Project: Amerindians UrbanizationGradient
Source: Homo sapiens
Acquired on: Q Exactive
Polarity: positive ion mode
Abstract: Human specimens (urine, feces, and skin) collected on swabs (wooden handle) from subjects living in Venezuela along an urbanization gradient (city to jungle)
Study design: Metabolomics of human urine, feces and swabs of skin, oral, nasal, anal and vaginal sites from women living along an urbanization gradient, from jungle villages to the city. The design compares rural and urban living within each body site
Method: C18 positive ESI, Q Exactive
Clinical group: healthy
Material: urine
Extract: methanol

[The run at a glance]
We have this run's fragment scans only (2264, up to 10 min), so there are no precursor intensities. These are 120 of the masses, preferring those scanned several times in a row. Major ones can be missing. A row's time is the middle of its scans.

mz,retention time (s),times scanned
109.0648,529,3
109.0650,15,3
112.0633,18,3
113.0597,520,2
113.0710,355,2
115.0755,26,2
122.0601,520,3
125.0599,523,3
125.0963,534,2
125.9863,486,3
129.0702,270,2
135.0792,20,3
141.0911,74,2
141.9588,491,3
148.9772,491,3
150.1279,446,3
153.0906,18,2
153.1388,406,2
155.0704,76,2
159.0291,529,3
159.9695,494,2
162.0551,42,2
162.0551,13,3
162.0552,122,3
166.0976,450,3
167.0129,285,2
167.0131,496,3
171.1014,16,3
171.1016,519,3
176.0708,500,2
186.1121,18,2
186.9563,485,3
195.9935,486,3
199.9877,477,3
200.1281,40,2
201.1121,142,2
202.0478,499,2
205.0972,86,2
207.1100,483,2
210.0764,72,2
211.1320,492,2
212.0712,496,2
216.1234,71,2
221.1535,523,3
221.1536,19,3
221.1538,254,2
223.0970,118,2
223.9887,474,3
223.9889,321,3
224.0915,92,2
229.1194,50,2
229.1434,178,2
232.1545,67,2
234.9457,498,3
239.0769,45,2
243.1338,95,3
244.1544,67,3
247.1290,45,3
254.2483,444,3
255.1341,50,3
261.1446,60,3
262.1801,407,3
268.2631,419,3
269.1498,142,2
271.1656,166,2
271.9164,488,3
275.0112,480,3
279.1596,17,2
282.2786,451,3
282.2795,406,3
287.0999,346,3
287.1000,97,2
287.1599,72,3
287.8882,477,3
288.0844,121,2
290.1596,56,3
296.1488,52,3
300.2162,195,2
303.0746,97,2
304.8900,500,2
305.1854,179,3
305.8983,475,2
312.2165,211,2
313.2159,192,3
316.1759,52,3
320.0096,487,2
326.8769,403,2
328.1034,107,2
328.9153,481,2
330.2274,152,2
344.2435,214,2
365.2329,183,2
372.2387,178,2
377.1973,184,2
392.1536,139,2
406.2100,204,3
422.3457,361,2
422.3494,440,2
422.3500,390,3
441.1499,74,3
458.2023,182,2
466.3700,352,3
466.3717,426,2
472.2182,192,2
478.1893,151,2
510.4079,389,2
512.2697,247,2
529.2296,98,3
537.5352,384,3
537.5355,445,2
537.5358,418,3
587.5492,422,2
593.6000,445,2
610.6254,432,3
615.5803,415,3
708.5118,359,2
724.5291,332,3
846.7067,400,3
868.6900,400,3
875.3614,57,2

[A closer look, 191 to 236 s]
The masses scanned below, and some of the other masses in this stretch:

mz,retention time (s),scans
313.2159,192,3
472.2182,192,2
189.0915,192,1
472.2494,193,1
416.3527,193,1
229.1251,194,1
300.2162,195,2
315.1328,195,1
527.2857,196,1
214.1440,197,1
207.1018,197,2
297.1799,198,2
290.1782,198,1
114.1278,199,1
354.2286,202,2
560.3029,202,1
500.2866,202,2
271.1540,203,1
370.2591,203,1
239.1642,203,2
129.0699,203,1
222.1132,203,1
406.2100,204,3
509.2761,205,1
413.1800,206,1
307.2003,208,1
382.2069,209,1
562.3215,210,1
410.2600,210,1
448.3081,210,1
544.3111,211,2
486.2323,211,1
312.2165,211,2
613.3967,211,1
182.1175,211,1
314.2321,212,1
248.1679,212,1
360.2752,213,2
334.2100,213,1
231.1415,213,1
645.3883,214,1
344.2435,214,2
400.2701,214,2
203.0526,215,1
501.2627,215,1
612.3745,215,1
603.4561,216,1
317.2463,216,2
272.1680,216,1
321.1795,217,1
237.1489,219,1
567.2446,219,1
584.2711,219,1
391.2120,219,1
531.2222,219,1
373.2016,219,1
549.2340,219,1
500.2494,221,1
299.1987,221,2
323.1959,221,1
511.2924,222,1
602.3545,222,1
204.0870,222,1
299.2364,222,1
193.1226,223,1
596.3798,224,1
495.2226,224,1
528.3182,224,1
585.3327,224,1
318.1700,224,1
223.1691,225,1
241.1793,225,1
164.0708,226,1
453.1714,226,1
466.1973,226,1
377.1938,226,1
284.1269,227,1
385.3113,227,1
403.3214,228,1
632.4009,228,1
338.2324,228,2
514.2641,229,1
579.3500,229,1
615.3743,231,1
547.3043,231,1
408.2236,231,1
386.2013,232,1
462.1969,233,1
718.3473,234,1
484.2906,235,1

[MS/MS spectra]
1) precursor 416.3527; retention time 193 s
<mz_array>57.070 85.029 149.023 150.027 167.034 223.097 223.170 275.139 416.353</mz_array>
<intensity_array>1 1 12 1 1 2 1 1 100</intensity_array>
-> Tentative composition C27H46NO2+. This scan alone may not settle the call.

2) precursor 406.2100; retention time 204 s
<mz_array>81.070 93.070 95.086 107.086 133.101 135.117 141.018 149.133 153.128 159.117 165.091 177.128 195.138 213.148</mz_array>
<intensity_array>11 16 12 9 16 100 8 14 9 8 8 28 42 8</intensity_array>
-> Ion C18H32NO9+, likely [M+NH4]+ of C18H28O9; structure open. This scan alone may not settle the call.
Annotated peaks:
- 81.070 C6H9+
- 93.070 C7H9+
- 95.086 C7H11+
- 107.086 C8H11+
- 133.101 C10H13+
- 135.117 C10H15+
- 141.018 C6H5O4+
- 149.133 C11H17+
- 153.128 C10H17O+
- 159.117 C12H15+
- 165.091 C10H13O2+
- 177.128 C12H17O+
- 195.138 C12H19O2+
- 213.148 C12H21O3+

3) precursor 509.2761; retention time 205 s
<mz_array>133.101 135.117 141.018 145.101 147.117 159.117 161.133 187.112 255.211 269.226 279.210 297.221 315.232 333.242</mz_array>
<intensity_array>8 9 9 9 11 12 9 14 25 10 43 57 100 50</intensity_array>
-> Small ions: 161.133 C12H17+, 159.117 C12H15+, 147.117 C11H15+, 145.101 C11H13+, 135.117 C10H15+, 133.101 C10H13+. Tentative formulas, best first: C27H41O9+ 0.37. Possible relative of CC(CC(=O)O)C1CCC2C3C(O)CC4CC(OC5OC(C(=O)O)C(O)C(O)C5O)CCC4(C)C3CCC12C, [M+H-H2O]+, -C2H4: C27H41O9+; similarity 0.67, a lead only.

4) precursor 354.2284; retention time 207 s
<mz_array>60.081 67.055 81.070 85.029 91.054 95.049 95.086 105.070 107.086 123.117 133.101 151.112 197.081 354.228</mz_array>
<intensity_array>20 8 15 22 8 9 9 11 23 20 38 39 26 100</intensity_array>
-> acylcarnitine; CAR 12:3;O; C19H31NO5; [M+H]+. Only the carbons, unsaturation and extra oxygens of the chain are known.
Annotated peaks:
- 60.081 C3H10N+
- 67.055 C5H7+
- 81.070 C6H9+
- 85.029 C4H5O2+
- 91.054 C7H7+
- 95.049 C6H7O+
- 95.086 C7H11+
- 105.070 C8H9+
- 107.086 C8H11+
- 123.117 C9H15+
- 133.101 C10H13+
- 151.112 C10H15O+
- 197.081 C10H13O4+
- 354.228 precursor

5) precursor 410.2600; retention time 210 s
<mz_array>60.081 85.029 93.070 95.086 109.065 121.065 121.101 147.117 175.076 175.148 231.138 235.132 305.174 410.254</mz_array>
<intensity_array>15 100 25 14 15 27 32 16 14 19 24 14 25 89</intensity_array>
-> Small ions: 147.117 C11H15+, 121.101 C9H13+, 95.086 C7H11+, 93.070 C7H9+, 85.029 C4H5O2+, 60.081 C3H10N+.

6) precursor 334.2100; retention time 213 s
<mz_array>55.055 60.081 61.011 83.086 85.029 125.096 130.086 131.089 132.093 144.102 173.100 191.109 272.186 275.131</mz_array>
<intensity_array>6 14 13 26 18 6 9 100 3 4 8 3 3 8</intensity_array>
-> Small ions: 85.029 C4H5O2+, 83.086 C6H11+, 60.081 C3H10N+, 55.055 C4H7+.

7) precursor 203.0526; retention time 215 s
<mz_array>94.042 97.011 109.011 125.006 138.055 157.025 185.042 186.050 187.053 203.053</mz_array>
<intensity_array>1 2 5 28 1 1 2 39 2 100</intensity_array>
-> Diphenylsulfoxide, C12H10OS, [M+H]+, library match (level 2). SMILES c1ccc(S(=O)c2ccccc2)cc1.
Annotated peaks:
- 97.011 C5H5S+
- 109.011 C6H5S+
- 125.006 C6H5OS+ (piece *S(=O)c1ccccc1)
- 185.042 C12H9S+
- 186.050 C12H10S+•
- 203.053 precursor

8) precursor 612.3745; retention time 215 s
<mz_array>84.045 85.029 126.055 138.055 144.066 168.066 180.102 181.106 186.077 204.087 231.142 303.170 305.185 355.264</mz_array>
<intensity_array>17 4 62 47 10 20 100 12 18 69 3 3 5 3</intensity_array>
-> Ion C32H54NO10+, likely [M+H]+ of C32H53NO10; structure open.
Annotated peaks:
- 84.045 C4H6NO+
- 85.029 C4H5O2+
- 126.055 C6H8NO2+
- 138.055 C7H8NO2+
- 144.066 C6H10NO3+
- 168.066 C8H10NO3+
- 180.102 C10H14NO2+
- 186.077 C8H12NO4+
- 204.087 C8H14NO5+
Structure candidates for C32H53NO10 [M+H]+, most likely first:
- CC(=O)NC1C(OC2CCC3(C)C(C2)C(O)C(O)C2C4CCC(C(C)CCC(=O)O)C4(C)CCC23)OC(CO)C(O)C1O (0.17)
- CC(=O)NC1C(OC2CCC3(C)C(C2)CC(O)C2C3CC(O)C3(C)C(C(C)CCC(=O)O)CCC23)OC(CO)C(O)C1O (0.11)
- CC(=O)NC1C(OC2C(O)C3C4CCC(C(C)CCC(=O)O)C4(C)CCC3C3(C)CCC(O)CC23)OC(CO)C(O)C1O (in silico) (0.06)
- not listed (0.66)

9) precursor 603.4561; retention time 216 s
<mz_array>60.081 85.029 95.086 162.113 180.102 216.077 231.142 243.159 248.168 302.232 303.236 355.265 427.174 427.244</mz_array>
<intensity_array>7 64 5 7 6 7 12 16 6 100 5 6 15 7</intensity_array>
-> Composition C32H63N2O8+; not identified further. Class: Fatty Acyls.
Annotated peaks:
- 60.081 C3H10N+
- 85.029 C4H5O2+
- 95.086 C7H11+
- 162.113 C7H16NO3+
- 180.102 C10H14NO2+
- 243.159 C13H23O4+
- 302.232 C16H32NO4+

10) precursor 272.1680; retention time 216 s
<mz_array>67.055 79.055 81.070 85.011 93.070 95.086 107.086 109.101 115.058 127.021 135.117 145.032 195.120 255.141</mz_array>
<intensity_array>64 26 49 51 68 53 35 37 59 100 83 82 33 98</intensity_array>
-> Composition C14H26NO2S+; not identified further.
Annotated peaks:
- 67.055 C5H7+
- 79.055 C6H7+
- 81.070 C6H9+
- 85.011 C4H5S+
- 93.070 C7H9+
- 95.086 C7H11+
- 107.086 C8H11+
- 109.101 C8H13+
- 115.058 C6H11S+
- 127.021 C6H7OS+
- 135.117 C10H15+
- 145.032 C6H9O2S+
- 195.120 C12H19S+
- 255.141 C14H23O2S+

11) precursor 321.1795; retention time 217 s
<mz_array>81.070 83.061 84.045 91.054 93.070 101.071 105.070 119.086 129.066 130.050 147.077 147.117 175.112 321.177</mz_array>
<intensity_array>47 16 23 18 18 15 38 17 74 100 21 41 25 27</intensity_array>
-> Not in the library, but it fragments like FA 10:3 amide of glutamine offset by +26.0157 = +C2H2. Ion C17H25N2O4+, neutral C17H24N2O4. The formula is firmer than the structure.
Annotated peaks:
- 81.070 C6H9+
- 83.061 C4H7N2+
- 84.045 C4H6NO+
- 91.054 C7H7+
- 93.070 C7H9+
- 101.071 C4H9N2O+
- 105.070 C8H9+
- 119.086 C9H11+
- 129.066 C5H9N2O2+
- 130.050 C5H8NO3+
- 147.077 C5H11N2O3+
- 147.117 C11H15+
- 175.112 C12H15O+

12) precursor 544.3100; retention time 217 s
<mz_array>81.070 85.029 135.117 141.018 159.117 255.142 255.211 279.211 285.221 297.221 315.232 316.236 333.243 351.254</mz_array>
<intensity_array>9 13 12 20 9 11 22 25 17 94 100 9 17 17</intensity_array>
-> Ion C27H46NO10+, likely [M+NH4]+ of C27H42O10; structure open.
Annotated peaks:
- 81.070 C6H9+
- 85.029 C4H5O2+
- 135.117 C10H15+
- 141.018 C6H5O4+
- 159.117 C12H15+
- 255.211 C19H27+
- 279.211 C21H27+
- 285.221 C20H29O+
- 297.221 C21H29O+
- 315.232 C21H31O2+
- 333.243 C21H33O3+
- 351.254 C21H35O4+

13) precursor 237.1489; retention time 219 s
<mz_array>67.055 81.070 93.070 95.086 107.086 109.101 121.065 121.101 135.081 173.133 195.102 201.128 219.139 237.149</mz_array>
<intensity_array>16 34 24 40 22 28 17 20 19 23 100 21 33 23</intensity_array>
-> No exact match. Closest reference: FA 18:2;O3 ([M+H-2H2O]+ 293.2111), shifted by -56.0626 (-C4H8). Ion formula C14H21O3+. The link is tentative.
Annotated peaks:
- 67.055 C5H7+
- 81.070 C6H9+
- 93.070 C7H9+
- 95.086 C7H11+
- 107.086 C8H11+
- 109.101 C8H13+
- 121.065 C8H9O+
- 121.101 C9H13+
- 135.081 C9H11O+
- 173.133 C13H17+
- 201.128 C14H17O+
- 219.139 C14H19O2+
- 237.149 precursor

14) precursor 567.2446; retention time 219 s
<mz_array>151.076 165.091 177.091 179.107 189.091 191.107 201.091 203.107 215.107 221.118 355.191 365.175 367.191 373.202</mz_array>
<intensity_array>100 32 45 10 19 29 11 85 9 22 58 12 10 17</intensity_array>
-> Ion C28H39O12+, likely [M+H]+ of C28H38O12; structure open.
Annotated peaks:
- 151.076 C9H11O2+
- 165.091 C10H13O2+
- 177.091 C11H13O2+
- 179.107 C11H15O2+
- 189.091 C12H13O2+
- 191.107 C12H15O2+
- 201.091 C13H13O2+
- 203.107 C13H15O2+
- 215.107 C14H15O2+
- 221.118 C13H17O3+
- 355.191 C22H27O4+
- 367.191 C23H27O4+
- 373.202 C22H29O5+

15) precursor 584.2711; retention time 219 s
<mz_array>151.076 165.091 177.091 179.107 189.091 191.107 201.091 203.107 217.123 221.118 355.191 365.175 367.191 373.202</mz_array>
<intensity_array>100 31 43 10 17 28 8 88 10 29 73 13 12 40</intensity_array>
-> Elutes with scan 14, and the two masses fit one molecule, C28H38O12, as [M+H]+ there and [M+NH4]+ here. The ion is then C28H42NO12+.
Annotated peaks:
- 151.076 C9H11O2+
- 165.091 C10H13O2+
- 177.091 C11H13O2+
- 179.107 C11H15O2+
- 189.091 C12H13O2+
- 191.107 C12H15O2+
- 201.091 C13H13O2+
- 203.107 C13H15O2+
- 217.123 C14H17O2+
- 221.118 C13H17O3+
- 355.191 C22H27O4+
- 373.202 C22H29O5+

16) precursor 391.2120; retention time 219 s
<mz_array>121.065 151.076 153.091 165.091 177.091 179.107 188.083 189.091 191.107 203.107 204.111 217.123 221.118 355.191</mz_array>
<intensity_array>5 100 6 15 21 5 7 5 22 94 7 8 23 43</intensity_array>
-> Composition C22H31O6+; not identified further.
Annotated peaks:
- 121.065 C8H9O+
- 151.076 C9H11O2+
- 153.091 C9H13O2+
- 165.091 C10H13O2+
- 177.091 C11H13O2+
- 179.107 C11H15O2+
- 189.091 C12H13O2+
- 191.107 C12H15O2+
- 203.107 C13H15O2+
- 217.123 C14H17O2+
- 221.118 C13H17O3+
- 355.191 C22H27O4+

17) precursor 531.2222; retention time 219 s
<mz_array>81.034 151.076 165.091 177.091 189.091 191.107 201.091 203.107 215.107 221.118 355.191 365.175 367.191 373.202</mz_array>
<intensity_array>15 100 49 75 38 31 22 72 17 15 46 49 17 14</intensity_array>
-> Appears at about the same time as scan 14, and the two masses fit one molecule, C28H38O12, as [M+H]+ there and [M+H-2H2O]+ here. So this ion is probably C28H35O10+.
Annotated peaks:
- 81.034 C5H5O+
- 151.076 C9H11O2+
- 165.091 C10H13O2+
- 177.091 C11H13O2+
- 189.091 C12H13O2+
- 191.107 C12H15O2+
- 201.091 C13H13O2+
- 203.107 C13H15O2+
- 215.107 C14H15O2+
- 221.118 C13H17O3+
- 355.191 C22H27O4+
- 365.175 C23H25O4+
- 367.191 C23H27O4+
- 373.202 C22H29O5+

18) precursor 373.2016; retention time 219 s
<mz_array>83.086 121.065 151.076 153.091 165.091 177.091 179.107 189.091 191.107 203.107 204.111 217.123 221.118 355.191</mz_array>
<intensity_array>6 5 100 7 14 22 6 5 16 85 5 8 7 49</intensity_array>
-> Composition C22H29O5+; not identified further.
Annotated peaks:
- 83.086 C6H11+
- 121.065 C8H9O+
- 151.076 C9H11O2+
- 153.091 C9H13O2+
- 165.091 C10H13O2+
- 177.091 C11H13O2+
- 179.107 C11H15O2+
- 189.091 C12H13O2+
- 191.107 C12H15O2+
- 203.107 C13H15O2+
- 217.123 C14H17O2+
- 221.118 C13H17O3+
- 355.191 C22H27O4+

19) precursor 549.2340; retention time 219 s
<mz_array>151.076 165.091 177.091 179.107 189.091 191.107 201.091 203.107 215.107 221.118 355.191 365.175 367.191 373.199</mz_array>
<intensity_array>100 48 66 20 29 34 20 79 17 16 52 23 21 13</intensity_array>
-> Comes out with scan 14, and the two masses fit one molecule, C28H38O12, as [M+H]+ there and [M+H-H2O]+ here. That would make the ion C28H37O11+.
Annotated peaks:
- 151.076 C9H11O2+
- 165.091 C10H13O2+
- 177.091 C11H13O2+
- 179.107 C11H15O2+
- 189.091 C12H13O2+
- 191.107 C12H15O2+
- 201.091 C13H13O2+
- 203.107 C13H15O2+
- 215.107 C14H15O2+
- 221.118 C13H17O3+
- 355.191 C22H27O4+
- 365.175 C23H25O4+
- 367.191 C23H27O4+

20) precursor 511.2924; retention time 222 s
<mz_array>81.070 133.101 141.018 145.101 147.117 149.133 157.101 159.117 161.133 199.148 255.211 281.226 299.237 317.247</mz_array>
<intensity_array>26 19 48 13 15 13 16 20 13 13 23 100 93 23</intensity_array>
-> Ion C27H43O9+, likely [M+H]+ of C27H42O9; structure open.
Annotated peaks:
- 81.070 C6H9+
- 133.101 C10H13+
- 141.018 C6H5O4+
- 145.101 C11H13+
- 147.117 C11H15+
- 149.133 C11H17+
- 157.101 C12H13+
- 159.117 C12H15+
- 161.133 C12H17+
- 199.148 C15H19+
- 255.211 C19H27+
- 281.226 C21H29+
- 299.237 C21H31O+
- 317.247 C21H33O2+

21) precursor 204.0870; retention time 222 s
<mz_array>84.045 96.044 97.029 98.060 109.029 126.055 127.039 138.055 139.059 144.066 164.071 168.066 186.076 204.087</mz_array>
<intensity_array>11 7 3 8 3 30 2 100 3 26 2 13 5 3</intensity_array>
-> Composition C8H14NO5+; not identified further.
Annotated peaks:
- 84.045 C4H6NO+
- 96.044 C5H6NO+
- 98.060 C5H8NO+
- 126.055 C6H8NO2+
- 138.055 C7H8NO2+
- 144.066 C6H10NO3+
- 168.066 C8H10NO3+
- 186.076 C8H12NO4+
- 204.087 precursor

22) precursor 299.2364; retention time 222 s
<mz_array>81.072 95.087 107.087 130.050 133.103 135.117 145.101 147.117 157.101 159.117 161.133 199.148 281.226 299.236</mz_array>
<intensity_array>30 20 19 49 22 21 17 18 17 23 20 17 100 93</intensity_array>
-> Composition C21H31O+; not identified further.
Annotated peaks:
- 135.117 C10H15+
- 145.101 C11H13+
- 147.117 C11H15+
- 157.101 C12H13+
- 159.117 C12H15+
- 161.133 C12H17+
- 199.148 C15H19+
- 281.226 C21H29+
- 299.236 precursor

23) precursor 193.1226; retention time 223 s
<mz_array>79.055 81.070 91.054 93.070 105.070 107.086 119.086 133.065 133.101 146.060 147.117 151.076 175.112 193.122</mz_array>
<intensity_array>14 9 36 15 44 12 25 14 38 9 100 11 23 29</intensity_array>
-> Composition C12H17O2+; not identified further. Possibly formed in the source.
Annotated peaks:
- 79.055 C6H7+
- 81.070 C6H9+
- 91.054 C7H7+
- 93.070 C7H9+
- 105.070 C8H9+
- 107.086 C8H11+
- 119.086 C9H11+
- 133.065 C9H9O+
- 133.101 C10H13+
- 147.117 C11H15+
- 151.076 C9H11O2+
- 175.112 C12H15O+
- 193.122 precursor

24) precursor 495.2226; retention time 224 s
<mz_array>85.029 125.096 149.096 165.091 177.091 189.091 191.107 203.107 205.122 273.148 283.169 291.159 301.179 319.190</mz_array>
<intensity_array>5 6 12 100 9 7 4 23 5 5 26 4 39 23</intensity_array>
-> Composition C25H35O10+; not identified further.
Annotated peaks:
- 85.029 C4H5O2+
- 125.096 C8H13O+
- 149.096 C10H13O+
- 165.091 C10H13O2+
- 177.091 C11H13O2+
- 189.091 C12H13O2+
- 191.107 C12H15O2+
- 203.107 C13H15O2+
- 205.122 C13H17O2+
- 273.148 C17H21O3+
- 283.169 C19H23O2+
- 291.159 C17H23O4+
- 301.179 C19H25O3+
- 319.190 C19H27O4+

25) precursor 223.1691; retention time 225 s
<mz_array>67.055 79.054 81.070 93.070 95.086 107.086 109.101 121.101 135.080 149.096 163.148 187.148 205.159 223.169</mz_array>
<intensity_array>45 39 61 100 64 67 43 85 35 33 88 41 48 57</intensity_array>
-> Composition C14H23O2+; not identified further.
Annotated peaks:
- 67.055 C5H7+
- 79.054 C6H7+
- 81.070 C6H9+
- 93.070 C7H9+
- 95.086 C7H11+
- 107.086 C8H11+
- 109.101 C8H13+
- 121.101 C9H13+
- 135.080 C9H11O+
- 149.096 C10H13O+
- 163.148 C12H19+
- 187.148 C14H19+
- 205.159 C14H21O+
- 223.169 precursor

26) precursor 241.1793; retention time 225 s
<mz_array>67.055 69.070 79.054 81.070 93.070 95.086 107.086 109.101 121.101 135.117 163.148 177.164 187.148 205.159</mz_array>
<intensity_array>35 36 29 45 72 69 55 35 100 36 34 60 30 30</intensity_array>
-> Composition C14H25O3+; not identified further.
Annotated peaks:
- 67.055 C5H7+
- 69.070 C5H9+
- 79.054 C6H7+
- 81.070 C6H9+
- 93.070 C7H9+
- 95.086 C7H11+
- 107.086 C8H11+
- 109.101 C8H13+
- 121.101 C9H13+
- 135.117 C10H15+
- 163.148 C12H19+
- 177.164 C13H21+
- 187.148 C14H19+
- 205.159 C14H21O+

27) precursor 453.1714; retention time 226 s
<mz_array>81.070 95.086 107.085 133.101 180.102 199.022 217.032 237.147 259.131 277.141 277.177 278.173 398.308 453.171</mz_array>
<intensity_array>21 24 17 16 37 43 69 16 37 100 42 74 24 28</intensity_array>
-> Ion C20H30NaO10+, likely [M+Na]+ of C20H30O10; structure open. Another ion of the same compound would help confirm this.
Annotated peaks:
- 81.070 C6H9+
- 95.086 C7H11+
- 107.085 C8H11+
- 133.101 C10H13+
- 199.022 C6H8NaO6+
- 217.032 C6H10NaO7+
- 237.147 C12H22NaO3+
- 259.131 C14H20NaO3+
- 277.141 C14H22NaO4+
- 277.177 C15H26NaO3+
- 453.171 precursor

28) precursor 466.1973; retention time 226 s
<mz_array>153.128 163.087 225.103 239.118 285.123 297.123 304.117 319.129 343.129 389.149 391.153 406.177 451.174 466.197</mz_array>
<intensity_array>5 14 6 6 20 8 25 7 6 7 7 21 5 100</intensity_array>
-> Ion C25H28N3O6+, likely [M+H]+ of C25H27N3O6; structure open.
Annotated peaks:
- 153.128 C10H17O+
- 163.087 C9H11N2O+
- 225.103 C14H13N2O+
- 239.118 C15H15N2O+
- 285.123 C16H17N2O3+
- 297.123 C17H17N2O3+
- 304.117 C16H18NO5+
- 319.129 C16H19N2O5+
- 343.129 C18H19N2O5+
- 389.149 C23H21N2O4+
- 406.177 C23H24N3O4+
- 451.174 C24H25N3O6+•
- 466.197 precursor
Structure candidates for C25H27N3O6 [M+H]+, most likely first:
- Uroerythrin, C=CC1=C(C)C(=O)N=C1C=c1[nH]c(=Cc2[nH]c(O)c(C)c2CCC(=O)O)c(CCC(=O)O)c1C (0.29)
- C=CC1=C(C)C(=Cc2[nH]c(C=C3NC(=O)C(C)=C3CCC(=O)O)c(CCC(=O)O)c2C)NC1=O (0.25)
- not listed (0.46)

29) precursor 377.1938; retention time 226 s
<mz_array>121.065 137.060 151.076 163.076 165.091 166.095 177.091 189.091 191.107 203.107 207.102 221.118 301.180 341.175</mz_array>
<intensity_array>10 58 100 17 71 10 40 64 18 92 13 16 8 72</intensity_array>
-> Ion C21H29O6+, likely [M+H]+ of C21H28O6; structure open.
Annotated peaks:
- 121.065 C8H9O+
- 137.060 C8H9O2+
- 151.076 C9H11O2+
- 163.076 C10H11O2+
- 165.091 C10H13O2+
- 177.091 C11H13O2+
- 189.091 C12H13O2+
- 191.107 C12H15O2+
- 203.107 C13H15O2+
- 207.102 C12H15O3+
- 221.118 C13H17O3+
- 301.180 C19H25O3+
- 341.175 C21H25O4+

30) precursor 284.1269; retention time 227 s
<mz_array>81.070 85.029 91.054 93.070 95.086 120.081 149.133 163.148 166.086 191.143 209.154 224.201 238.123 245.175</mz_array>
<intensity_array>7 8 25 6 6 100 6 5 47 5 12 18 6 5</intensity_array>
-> Level 3: C17H17NO3 | [M+H]+ | O=C(Cc1ccccc1)NC(Cc1ccccc1)C(=O)O or isomer.
Annotated peaks:
- 91.054 C7H7+
- 93.070 C7H9+
- 120.081 C8H10N+
- 166.086 C9H12NO2+
- 238.123 C16H16NO+

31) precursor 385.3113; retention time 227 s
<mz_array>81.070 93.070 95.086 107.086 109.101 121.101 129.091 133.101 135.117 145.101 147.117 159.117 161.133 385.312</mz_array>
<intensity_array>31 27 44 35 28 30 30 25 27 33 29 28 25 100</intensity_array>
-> Composition C26H41O2+; not identified further.
Annotated peaks:
- 81.070 C6H9+
- 93.070 C7H9+
- 95.086 C7H11+
- 107.086 C8H11+
- 109.101 C8H13+
- 121.101 C9H13+
- 129.091 C7H13O2+
- 133.101 C10H13+
- 135.117 C10H15+
- 145.101 C11H13+
- 147.117 C11H15+
- 159.117 C12H15+
- 161.133 C12H17+
- 385.312 precursor

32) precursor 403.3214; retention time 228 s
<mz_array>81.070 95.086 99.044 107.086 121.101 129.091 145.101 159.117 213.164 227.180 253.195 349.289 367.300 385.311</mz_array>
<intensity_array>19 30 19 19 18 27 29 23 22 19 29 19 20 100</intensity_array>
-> Composition C26H43O3+; not identified further. Class: Steroids and steroid derivatives.
Annotated peaks:
- 81.070 C6H9+
- 95.086 C7H11+
- 99.044 C5H7O2+
- 107.086 C8H11+
- 121.101 C9H13+
- 129.091 C7H13O2+
- 145.101 C11H13+
- 159.117 C12H15+
- 213.164 C16H21+
- 227.180 C17H23+
- 349.289 C26H37+
- 367.300 C26H39O+
- 385.311 C26H41O2+

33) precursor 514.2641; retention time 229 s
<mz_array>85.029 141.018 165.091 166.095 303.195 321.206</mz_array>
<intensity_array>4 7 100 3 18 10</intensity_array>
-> Ion C25H40NO10+, likely [M+NH4]+ of C25H36O10; structure open. Class: Organooxygen compounds.
Annotated peaks:
- 141.018 C6H5O4+
- 165.091 C10H13O2+
- 303.195 C19H27O3+
- 321.206 C19H29O4+
Structure candidates for C25H36O10 [M+NH4]+, most likely first:
- alpha-CMBHC glucuronide, Cc1c(C)c2c(c(C)c1OC1OC(C(=O)O)C(O)C(O)C1O)CCC(C)(CCCC(C)C(=O)O)O2 (0.16)
- not listed (0.84)

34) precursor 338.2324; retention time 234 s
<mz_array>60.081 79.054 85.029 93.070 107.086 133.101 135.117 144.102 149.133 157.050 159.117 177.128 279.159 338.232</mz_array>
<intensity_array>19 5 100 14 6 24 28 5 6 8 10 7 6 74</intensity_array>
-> Lipid: CAR 12:3 (C19H31NO4, [M+H]+). The chain is known only by its carbons and double bonds.
Annotated peaks:
- 60.081 C3H10N+
- 79.054 C6H7+
- 85.029 C4H5O2+
- 93.070 C7H9+
- 107.086 C8H11+
- 133.101 C10H13+
- 135.117 C10H15+
- 144.102 C7H14NO2+
- 149.133 C11H17+
- 157.050 C7H9O4+
- 159.117 C12H15+
- 177.128 C12H17O+
- 279.159 C16H23O4+
- 338.232 precursor

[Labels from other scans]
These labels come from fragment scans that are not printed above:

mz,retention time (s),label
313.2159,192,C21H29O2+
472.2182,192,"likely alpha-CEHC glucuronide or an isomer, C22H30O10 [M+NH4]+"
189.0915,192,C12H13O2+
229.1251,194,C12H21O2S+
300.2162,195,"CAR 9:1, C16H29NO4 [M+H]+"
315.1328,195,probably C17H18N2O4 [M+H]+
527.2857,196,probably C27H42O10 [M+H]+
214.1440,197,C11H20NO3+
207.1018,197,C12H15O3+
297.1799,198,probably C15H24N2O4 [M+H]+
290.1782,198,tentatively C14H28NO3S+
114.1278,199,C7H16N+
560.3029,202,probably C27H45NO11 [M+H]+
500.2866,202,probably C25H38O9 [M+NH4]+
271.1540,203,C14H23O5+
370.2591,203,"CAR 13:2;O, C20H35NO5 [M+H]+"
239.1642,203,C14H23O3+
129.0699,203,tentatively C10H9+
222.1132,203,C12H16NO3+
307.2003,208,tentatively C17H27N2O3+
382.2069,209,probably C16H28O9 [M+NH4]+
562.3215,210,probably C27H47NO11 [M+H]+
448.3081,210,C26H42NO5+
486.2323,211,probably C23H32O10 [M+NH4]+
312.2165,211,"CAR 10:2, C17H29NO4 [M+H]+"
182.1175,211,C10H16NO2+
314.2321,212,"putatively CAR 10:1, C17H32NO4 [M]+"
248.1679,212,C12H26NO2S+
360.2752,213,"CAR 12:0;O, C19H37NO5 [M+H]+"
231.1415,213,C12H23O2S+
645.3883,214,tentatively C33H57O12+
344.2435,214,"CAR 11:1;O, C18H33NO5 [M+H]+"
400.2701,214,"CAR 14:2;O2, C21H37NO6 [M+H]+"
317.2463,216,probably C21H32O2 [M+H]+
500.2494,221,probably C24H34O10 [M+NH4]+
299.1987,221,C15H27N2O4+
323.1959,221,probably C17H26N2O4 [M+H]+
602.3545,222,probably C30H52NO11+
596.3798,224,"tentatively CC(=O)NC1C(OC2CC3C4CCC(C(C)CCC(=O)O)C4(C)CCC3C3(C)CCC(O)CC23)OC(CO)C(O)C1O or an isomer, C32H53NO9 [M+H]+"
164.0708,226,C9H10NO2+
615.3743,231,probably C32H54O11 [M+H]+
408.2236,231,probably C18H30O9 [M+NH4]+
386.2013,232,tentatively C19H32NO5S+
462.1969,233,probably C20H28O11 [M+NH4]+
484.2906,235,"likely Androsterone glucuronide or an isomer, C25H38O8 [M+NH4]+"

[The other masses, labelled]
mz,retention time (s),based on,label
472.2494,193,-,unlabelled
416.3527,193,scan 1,tentatively C27H46NO2+
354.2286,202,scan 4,"CAR 12:3;O, C19H31NO5 [M+H]+"
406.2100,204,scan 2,probably C18H28O9 [M+NH4]+
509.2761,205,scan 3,unlabelled
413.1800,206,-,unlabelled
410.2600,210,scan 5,unlabelled
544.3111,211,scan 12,probably C27H42O10 [M+NH4]+
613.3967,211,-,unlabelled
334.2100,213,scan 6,unlabelled
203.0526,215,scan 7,"putatively Diphenylsulfoxide, C12H10OS [M+H]+, usually a lab contaminant"
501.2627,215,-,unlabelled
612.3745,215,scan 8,probably C32H53NO10 [M+H]+
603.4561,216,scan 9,C32H63N2O8+
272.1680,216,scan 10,C14H26NO2S+
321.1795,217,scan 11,C17H25N2O4+
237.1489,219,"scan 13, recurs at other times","C14H21O3+ (perhaps background, or a peak's tail)"
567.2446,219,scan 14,probably C28H38O12 [M+H]+
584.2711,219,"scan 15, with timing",probably [M+NH4]+ of the molecule that gives 567.2446 (C28H38O12)
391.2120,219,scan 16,C22H31O6+
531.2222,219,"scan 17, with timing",probably [M+H-2H2O]+ of the molecule that gives 567.2446 (C28H38O12)
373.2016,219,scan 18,C22H29O5+
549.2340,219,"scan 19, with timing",probably [M+H-H2O]+ of the molecule that gives 567.2446 (C28H38O12)
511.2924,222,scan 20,probably C27H42O9 [M+H]+
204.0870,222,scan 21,C8H14NO5+
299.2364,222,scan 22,C21H31O+
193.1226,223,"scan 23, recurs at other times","C12H17O2+ (perhaps background, or a peak's tail)"
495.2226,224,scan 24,C25H35O10+
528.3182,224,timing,probably [M+NH4]+ of the molecule that gives 511.2924 (C27H42O9)
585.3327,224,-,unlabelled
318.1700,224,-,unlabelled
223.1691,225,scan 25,C14H23O2+
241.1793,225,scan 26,C14H25O3+
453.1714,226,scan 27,probably C20H30O10 [M+Na]+
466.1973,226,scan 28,probably C25H27N3O6 [M+H]+
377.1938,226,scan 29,probably C21H28O6 [M+H]+
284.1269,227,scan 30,"tentatively O=C(Cc1ccccc1)NC(Cc1ccccc1)C(=O)O or an isomer, C17H17NO3 [M+H]+"
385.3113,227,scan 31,C26H41O2+
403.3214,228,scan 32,C26H43O3+
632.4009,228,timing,probably [M+NH4]+ of the molecule that gives 615.3743 (C32H54O11)
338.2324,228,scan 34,"CAR 12:3, C19H31NO4 [M+H]+"
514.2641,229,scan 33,probably C25H36O10 [M+NH4]+
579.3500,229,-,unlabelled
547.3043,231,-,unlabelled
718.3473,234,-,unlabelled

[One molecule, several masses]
- At 219 s, 4 masses probably come from one molecule, C28H38O12: 567.2446 [M+H]+, 584.2711 [M+NH4]+, 549.2340 [M+H-H2O]+ and 531.2222 [M+H-2H2O]+.
- At 222 s, 2 masses probably come from one molecule, C27H42O9: 511.2924 [M+H]+ and 528.3182 [M+NH4]+.
- At 231 s, 2 masses probably come from one molecule, C32H54O11: 615.3743 [M+H]+ and 632.4009 [M+NH4]+.